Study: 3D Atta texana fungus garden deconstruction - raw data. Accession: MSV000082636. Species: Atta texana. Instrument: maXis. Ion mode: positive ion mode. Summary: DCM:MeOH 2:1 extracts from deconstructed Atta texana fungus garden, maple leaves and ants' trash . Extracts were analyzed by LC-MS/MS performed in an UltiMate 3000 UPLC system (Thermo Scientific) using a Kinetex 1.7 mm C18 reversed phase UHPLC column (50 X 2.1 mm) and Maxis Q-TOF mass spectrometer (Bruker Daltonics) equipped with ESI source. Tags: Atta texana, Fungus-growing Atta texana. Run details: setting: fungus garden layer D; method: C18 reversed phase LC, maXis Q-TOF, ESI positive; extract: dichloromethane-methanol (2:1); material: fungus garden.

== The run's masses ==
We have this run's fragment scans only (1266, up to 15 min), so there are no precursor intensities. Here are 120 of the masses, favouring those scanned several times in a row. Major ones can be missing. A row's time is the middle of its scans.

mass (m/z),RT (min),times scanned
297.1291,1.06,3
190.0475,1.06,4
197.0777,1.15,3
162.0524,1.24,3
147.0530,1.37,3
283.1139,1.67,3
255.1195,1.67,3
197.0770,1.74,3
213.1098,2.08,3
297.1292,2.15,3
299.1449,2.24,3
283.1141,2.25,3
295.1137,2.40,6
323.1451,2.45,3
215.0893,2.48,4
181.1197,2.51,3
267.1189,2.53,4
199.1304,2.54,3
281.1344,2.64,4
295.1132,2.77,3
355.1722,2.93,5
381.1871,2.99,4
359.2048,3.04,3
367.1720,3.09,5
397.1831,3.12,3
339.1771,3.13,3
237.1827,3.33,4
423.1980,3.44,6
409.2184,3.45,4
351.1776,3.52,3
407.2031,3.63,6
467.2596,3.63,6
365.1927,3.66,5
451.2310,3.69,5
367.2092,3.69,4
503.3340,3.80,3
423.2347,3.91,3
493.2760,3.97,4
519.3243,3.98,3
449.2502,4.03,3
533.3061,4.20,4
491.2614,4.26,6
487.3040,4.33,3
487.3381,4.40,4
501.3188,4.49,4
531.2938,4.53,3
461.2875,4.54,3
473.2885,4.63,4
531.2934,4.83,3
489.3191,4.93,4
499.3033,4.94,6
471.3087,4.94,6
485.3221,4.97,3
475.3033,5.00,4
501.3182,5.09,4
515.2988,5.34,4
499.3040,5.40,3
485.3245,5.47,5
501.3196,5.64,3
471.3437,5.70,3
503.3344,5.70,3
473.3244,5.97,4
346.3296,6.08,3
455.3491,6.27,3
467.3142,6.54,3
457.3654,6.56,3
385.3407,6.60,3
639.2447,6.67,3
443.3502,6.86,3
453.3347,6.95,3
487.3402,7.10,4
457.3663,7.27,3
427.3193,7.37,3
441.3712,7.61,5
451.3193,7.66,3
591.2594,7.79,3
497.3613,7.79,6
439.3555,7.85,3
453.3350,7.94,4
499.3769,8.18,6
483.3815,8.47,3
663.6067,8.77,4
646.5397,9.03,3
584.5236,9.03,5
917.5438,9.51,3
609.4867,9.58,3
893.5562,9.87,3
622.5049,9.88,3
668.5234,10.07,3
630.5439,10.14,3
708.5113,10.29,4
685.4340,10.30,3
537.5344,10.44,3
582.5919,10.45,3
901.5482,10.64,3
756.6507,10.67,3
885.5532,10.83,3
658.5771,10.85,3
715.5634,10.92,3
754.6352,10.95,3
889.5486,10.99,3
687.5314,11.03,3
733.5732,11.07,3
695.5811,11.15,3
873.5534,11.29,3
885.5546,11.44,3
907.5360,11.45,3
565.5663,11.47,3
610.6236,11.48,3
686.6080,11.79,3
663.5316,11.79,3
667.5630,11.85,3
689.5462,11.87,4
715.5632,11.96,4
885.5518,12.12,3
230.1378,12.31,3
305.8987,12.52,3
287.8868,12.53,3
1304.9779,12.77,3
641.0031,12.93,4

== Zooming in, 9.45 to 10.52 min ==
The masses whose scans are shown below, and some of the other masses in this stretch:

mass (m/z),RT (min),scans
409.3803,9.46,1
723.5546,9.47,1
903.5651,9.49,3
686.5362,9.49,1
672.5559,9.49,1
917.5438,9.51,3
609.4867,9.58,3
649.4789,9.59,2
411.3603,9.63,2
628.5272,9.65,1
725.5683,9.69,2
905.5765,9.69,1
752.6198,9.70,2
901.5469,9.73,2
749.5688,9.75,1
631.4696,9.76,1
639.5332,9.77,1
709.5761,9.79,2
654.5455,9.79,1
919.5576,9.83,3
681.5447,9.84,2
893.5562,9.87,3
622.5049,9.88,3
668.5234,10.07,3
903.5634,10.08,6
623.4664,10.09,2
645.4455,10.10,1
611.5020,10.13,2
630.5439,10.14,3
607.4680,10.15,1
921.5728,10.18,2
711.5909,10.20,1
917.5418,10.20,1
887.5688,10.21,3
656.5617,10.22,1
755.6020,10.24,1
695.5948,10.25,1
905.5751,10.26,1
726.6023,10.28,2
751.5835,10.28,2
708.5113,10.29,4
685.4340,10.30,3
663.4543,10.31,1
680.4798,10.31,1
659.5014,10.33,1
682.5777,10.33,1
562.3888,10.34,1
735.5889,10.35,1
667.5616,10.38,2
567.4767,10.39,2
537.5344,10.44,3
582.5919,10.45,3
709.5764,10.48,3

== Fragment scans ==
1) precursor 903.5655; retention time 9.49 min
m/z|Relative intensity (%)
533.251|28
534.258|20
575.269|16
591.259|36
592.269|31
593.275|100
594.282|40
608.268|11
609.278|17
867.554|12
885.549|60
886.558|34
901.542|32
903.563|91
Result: Likely formula C55H74N4O7 ([M+H]+, ion C55H75N4O7+). (p = 0.93). Class: Tetrapyrroles and derivatives.
Annotated peaks: 903.563 precursor; 886.558 C55H74N4O6+•; 885.549 C55H73N4O6+; 594.282 C37H40NO6+; 593.275 C35H37N4O5+; 592.269 C37H38NO6+; 591.259 C35H35N4O5+; 575.269 C37H37NO5+•; 534.258 C30H36N3O6+; 533.251 C32H37O7+

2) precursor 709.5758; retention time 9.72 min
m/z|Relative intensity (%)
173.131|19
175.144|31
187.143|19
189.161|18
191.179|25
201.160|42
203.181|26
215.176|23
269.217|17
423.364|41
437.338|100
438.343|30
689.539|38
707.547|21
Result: Best ion formula, uncertain: C46H77O5+. This scan alone may not settle the call. Some main peaks are unassigned, so the spectrum may be mixed.

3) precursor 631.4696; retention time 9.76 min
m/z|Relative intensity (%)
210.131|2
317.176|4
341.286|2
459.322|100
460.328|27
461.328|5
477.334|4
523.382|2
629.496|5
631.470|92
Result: Best ion formula, uncertain: C40H64NaO4+. (p = 0.84).
Annotated peaks: 631.470 precursor; 459.322 C30H44NaO2+

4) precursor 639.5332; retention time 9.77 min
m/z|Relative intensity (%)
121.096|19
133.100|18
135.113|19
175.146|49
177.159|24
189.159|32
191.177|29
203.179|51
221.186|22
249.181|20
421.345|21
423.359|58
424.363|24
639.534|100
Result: Best ion formula, uncertain: C42H71O4+. This scan alone may not settle the call.

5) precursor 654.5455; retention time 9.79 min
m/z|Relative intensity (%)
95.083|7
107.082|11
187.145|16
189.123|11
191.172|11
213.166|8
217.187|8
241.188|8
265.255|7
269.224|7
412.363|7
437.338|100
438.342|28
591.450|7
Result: Best ion formula, uncertain: C42H72NO4+. This scan alone may not settle the call.

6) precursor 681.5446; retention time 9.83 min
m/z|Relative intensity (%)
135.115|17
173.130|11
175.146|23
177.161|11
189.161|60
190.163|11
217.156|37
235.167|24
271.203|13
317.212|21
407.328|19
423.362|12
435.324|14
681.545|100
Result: The ion is C44H73O5+. This scan alone may not settle the call. Some main peaks are unassigned, so the spectrum may be mixed.

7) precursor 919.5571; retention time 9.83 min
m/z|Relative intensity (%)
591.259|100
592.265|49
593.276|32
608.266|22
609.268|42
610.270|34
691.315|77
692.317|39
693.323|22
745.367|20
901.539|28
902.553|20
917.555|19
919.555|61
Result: Best ion formula, uncertain: C55H75N4O8+. This scan alone may not settle the call. (p = 0.82).
Annotated peaks: 919.555 precursor; 902.553 C55H74N4O7+•; 692.317 C40H44N4O7+•; 691.315 C40H43N4O7+; 609.268 C35H37N4O6+; 608.266 C37H38NO7+; 593.276 C35H37N4O5+; 592.265 C32H38N3O8+; 591.259 C35H35N4O5+

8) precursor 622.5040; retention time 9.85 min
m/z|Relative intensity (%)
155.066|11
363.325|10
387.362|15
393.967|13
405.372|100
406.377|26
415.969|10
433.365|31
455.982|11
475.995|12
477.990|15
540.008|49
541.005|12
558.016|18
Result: Best ion formula, uncertain: C37H68NO6+. This scan alone may not settle the call.

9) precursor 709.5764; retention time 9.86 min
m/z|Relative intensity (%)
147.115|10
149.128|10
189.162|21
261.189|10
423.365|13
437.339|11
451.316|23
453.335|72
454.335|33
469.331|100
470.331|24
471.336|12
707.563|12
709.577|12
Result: The ion is C46H77O5+. (p = 0.97).
Annotated peaks: 709.577 precursor; 469.331 C30H45O4+; 453.335 C30H45O3+; 437.339 C30H45O2+

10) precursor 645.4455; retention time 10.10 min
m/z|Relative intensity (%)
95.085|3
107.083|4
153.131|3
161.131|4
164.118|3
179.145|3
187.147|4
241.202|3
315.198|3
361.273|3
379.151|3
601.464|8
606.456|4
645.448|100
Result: Best ion formula, uncertain: C40H62NaO5+. Another ion of the same compound would help confirm this.

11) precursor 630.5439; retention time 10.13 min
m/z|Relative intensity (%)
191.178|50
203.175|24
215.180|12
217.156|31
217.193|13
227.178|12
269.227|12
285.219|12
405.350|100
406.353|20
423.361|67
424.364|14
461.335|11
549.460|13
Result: Best ion formula, uncertain: C40H72NO4+. This scan alone may not settle the call. Some main peaks are unassigned, so the spectrum may be mixed.

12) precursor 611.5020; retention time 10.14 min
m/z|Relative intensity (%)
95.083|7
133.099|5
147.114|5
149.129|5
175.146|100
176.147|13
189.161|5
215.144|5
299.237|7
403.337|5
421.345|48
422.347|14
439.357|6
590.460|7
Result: The ion is C40H67O4+. This scan alone may not settle the call. Some main peaks are unassigned, so the spectrum may be mixed.

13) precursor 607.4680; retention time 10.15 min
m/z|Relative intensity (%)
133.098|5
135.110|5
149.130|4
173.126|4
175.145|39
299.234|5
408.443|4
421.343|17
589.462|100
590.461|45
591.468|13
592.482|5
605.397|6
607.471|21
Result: Best ion formula, uncertain: C38H64NaO4+. (p = 0.60).
Annotated peaks: 607.471 precursor; 589.462 C38H62NaO3+; 421.343 C28H46NaO+; 299.234 C19H32NaO+

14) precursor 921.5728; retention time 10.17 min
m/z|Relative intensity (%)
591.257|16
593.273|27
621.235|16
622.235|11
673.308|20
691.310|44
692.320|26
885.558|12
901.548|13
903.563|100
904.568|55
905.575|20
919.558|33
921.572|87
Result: Best ion formula, uncertain: C55H77N4O8+. (p = 0.57).
Annotated peaks: 921.572 precursor; 904.568 C55H76N4O7+•; 903.563 C55H75N4O7+; 692.320 C42H46NO8+; 691.310 C42H45NO8+•; 621.235 C37H35NO8+•; 591.257 C32H37N3O8+•

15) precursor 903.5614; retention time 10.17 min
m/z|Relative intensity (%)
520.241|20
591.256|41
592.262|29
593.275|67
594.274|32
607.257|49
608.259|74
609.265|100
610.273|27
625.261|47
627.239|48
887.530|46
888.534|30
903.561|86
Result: Best ion formula, uncertain: C55H75N4O7+.

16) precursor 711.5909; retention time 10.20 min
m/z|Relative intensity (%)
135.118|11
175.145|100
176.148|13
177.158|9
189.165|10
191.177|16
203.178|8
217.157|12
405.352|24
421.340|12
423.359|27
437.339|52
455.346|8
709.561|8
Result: The ion is C46H79O5+. This scan alone may not settle the call. Some main peaks are unassigned, so the spectrum may be mixed.

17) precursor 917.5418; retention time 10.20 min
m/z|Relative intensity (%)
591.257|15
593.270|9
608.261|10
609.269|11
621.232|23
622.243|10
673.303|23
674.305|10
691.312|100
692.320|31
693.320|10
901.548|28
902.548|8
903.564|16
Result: Likely formula C55H72N4O8 ([M+H]+, ion C55H73N4O8+). This scan alone may not settle the call. (p = 0.73).
Annotated peaks: 692.320 C42H46NO8+; 691.312 C40H43N4O7+; 673.303 C40H41N4O6+; 622.243 C37H36NO8+; 621.232 C35H33N4O7+; 609.269 C35H37N4O6+; 608.261 C37H38NO7+

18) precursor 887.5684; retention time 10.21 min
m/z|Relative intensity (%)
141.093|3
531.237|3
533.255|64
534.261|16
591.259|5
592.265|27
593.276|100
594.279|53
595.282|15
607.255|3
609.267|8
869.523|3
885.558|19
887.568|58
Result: Likely formula C55H74N4O6 ([M+H]+, ion C55H75N4O6+). (p = 0.93). Class: Tetrapyrroles and derivatives.
Annotated peaks: 887.568 precursor; 593.276 C35H37N4O5+; 592.265 C35H36N4O5+•; 591.259 C35H35N4O5+; 533.255 C33H33N4O3+

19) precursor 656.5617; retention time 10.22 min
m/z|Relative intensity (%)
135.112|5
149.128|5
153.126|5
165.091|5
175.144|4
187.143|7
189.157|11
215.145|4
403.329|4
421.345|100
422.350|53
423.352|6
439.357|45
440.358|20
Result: The ion is C42H74NO4+. This scan alone may not settle the call. Some main peaks are unassigned, so the spectrum may be mixed.

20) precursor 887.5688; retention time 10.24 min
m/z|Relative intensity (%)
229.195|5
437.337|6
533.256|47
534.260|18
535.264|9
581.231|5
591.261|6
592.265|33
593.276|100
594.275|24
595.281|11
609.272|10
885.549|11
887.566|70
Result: Likely formula C55H74N4O6 ([M+H]+, ion C55H75N4O6+). (p = 0.93). Class: Tetrapyrroles and derivatives.
Annotated peaks: 887.566 precursor; 609.272 C35H37N4O6+; 594.275 C36H38N2O6+•; 593.276 C35H37N4O5+; 592.265 C35H36N4O5+•; 591.261 C35H35N4O5+; 533.256 C33H33N4O3+; 437.337 C25H45N2O4+; 229.195 C17H25+

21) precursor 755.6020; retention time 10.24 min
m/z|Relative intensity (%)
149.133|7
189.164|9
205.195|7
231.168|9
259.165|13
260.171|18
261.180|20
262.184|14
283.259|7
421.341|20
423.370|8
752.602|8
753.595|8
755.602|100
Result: Low-mass fragments fit 149.133 C11H17+. Formula: undetermined. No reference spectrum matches.

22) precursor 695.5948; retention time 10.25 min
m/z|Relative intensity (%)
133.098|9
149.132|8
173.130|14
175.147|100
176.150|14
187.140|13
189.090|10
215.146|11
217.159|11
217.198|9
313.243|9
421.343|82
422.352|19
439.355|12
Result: The ion is C46H79O4+. This scan alone may not settle the call.

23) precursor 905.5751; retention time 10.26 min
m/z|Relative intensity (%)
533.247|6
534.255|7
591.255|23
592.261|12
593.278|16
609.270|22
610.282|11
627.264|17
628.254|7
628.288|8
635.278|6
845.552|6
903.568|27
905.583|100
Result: Losses from the precursor: C2H4O2 to 845.552. Formula: undetermined. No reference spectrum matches.

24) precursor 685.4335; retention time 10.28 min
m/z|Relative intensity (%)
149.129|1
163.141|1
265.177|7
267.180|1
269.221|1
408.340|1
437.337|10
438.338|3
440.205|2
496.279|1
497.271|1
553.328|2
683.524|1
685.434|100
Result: Best ion formula, uncertain: C42H63NaO4P+. Another ion of the same compound would help confirm this.

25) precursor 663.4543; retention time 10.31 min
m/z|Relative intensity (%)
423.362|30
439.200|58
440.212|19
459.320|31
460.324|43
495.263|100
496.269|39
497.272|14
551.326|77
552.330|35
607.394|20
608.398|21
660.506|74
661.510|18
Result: Tentatively Tris(2,4-di-tert-butylphenyl)phosphate, CC(C)(C)c1ccc(OP(=O)(Oc2ccc(C(C)(C)C)cc2C(C)(C)C)Oc2ccc(C(C)(C)C)cc2C(C)(C)C)c(C(C)(C)C)c1 (C42H63O4P, [M+H]+).

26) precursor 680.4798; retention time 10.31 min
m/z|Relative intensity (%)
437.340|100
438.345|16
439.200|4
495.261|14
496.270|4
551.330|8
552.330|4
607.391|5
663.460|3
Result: Elutes with scan 25, and together they fit one molecule, C42H63O4P, as [M+H]+ there and [M+NH4]+ here. So this ion is probably C42H67NO4P+.

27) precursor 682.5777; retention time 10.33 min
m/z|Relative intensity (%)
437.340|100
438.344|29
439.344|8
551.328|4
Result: Best ion formula, uncertain: C44H76NO4+. (p = 0.60).
Annotated peaks: 437.340 C30H45O2+

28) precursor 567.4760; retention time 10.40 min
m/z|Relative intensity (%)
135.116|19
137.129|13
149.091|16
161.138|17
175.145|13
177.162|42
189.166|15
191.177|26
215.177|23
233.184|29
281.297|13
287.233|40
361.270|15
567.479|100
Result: Best ion formula, uncertain: C38H63O3+. This scan alone may not settle the call. Some main peaks are unassigned, so the spectrum may be mixed.

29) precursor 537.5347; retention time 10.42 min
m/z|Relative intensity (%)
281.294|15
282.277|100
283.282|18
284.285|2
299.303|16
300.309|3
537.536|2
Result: The ion is C34H69N2O2+. This scan alone may not settle the call.

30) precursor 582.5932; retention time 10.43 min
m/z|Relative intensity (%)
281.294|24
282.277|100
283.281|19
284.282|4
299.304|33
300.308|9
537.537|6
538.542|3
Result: Best ion formula, uncertain: C36H76N3O2+.

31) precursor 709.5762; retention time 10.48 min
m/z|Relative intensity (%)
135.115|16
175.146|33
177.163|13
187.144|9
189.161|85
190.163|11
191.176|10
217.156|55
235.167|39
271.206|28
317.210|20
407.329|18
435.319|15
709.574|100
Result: Best ion formula, uncertain: C46H77O5+. This scan alone may not settle the call.

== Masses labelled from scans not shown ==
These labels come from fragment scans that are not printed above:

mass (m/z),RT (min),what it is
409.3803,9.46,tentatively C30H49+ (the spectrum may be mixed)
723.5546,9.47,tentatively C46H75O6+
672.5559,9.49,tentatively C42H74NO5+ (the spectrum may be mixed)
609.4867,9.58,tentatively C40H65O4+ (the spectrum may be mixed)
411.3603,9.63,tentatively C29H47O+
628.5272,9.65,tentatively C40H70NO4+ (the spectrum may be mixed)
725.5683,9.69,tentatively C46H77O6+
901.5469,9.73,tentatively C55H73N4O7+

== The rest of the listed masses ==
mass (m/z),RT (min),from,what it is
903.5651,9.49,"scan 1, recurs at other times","probably C55H74N4O7 [M+H]+ (perhaps background, or a peak's tail)"
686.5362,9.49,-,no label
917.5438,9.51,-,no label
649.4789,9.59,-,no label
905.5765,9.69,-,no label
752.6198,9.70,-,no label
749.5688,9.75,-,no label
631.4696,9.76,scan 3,tentatively C40H64NaO4+
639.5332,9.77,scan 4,tentatively C42H71O4+
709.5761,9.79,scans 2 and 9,tentatively C46H77O5+ (the spectrum may be mixed)
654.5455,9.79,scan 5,tentatively C42H72NO4+
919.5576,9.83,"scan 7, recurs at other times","tentatively C55H75N4O8+ (perhaps background, or a peak's tail)"
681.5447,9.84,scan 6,probably C44H73O5+ (the spectrum may be mixed)
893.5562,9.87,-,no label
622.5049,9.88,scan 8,tentatively C37H68NO6+
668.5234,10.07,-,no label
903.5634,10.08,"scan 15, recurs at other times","tentatively C55H75N4O7+ (perhaps background, or a peak's tail)"
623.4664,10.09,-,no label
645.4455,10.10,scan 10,tentatively C40H62NaO5+
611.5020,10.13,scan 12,probably C40H67O4+ (the spectrum may be mixed)
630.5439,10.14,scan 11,tentatively C40H72NO4+ (the spectrum may be mixed)
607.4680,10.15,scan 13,tentatively C38H64NaO4+
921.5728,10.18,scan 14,tentatively C55H77N4O8+
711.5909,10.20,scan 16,probably C46H79O5+ (the spectrum may be mixed)
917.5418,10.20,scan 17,probably C55H72N4O8 [M+H]+
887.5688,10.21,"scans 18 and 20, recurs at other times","probably C55H74N4O6 [M+H]+ (perhaps background, or a peak's tail)"
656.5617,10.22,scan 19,probably C42H74NO4+ (the spectrum may be mixed)
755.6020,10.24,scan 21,no label
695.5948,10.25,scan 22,probably C46H79O4+
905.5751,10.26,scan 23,no label
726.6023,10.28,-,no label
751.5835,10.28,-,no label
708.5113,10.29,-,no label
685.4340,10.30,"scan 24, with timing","probably [M+Na]+ of the molecule that gives 663.4543 (tentatively Tris(2,4-di-tert-butylphenyl)phosphate), usually a lab contaminant"
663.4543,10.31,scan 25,"tentatively Tris(2,4-di-tert-butylphenyl)phosphate, C42H63O4P [M+H]+, usually a lab contaminant"
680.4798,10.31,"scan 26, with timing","probably [M+NH4]+ of the molecule that gives 663.4543 (tentatively Tris(2,4-di-tert-butylphenyl)phosphate), usually a lab contaminant"
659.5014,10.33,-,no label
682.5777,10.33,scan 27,tentatively C44H76NO4+
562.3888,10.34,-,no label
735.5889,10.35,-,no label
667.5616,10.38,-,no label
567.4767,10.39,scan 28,tentatively C38H63O3+ (the spectrum may be mixed)
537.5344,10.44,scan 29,probably C34H69N2O2+
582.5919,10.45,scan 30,tentatively C36H76N3O2+
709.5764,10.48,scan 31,tentatively C46H77O5+

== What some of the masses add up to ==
- At 10.31 min, 3 masses probably come from one molecule, tentatively Tris(2,4-di-tert-butylphenyl)phosphate (C42H63O4P), usually a lab contaminant: 663.4543 [M+H]+, 685.4340 [M+Na]+ and 680.4798 [M+NH4]+.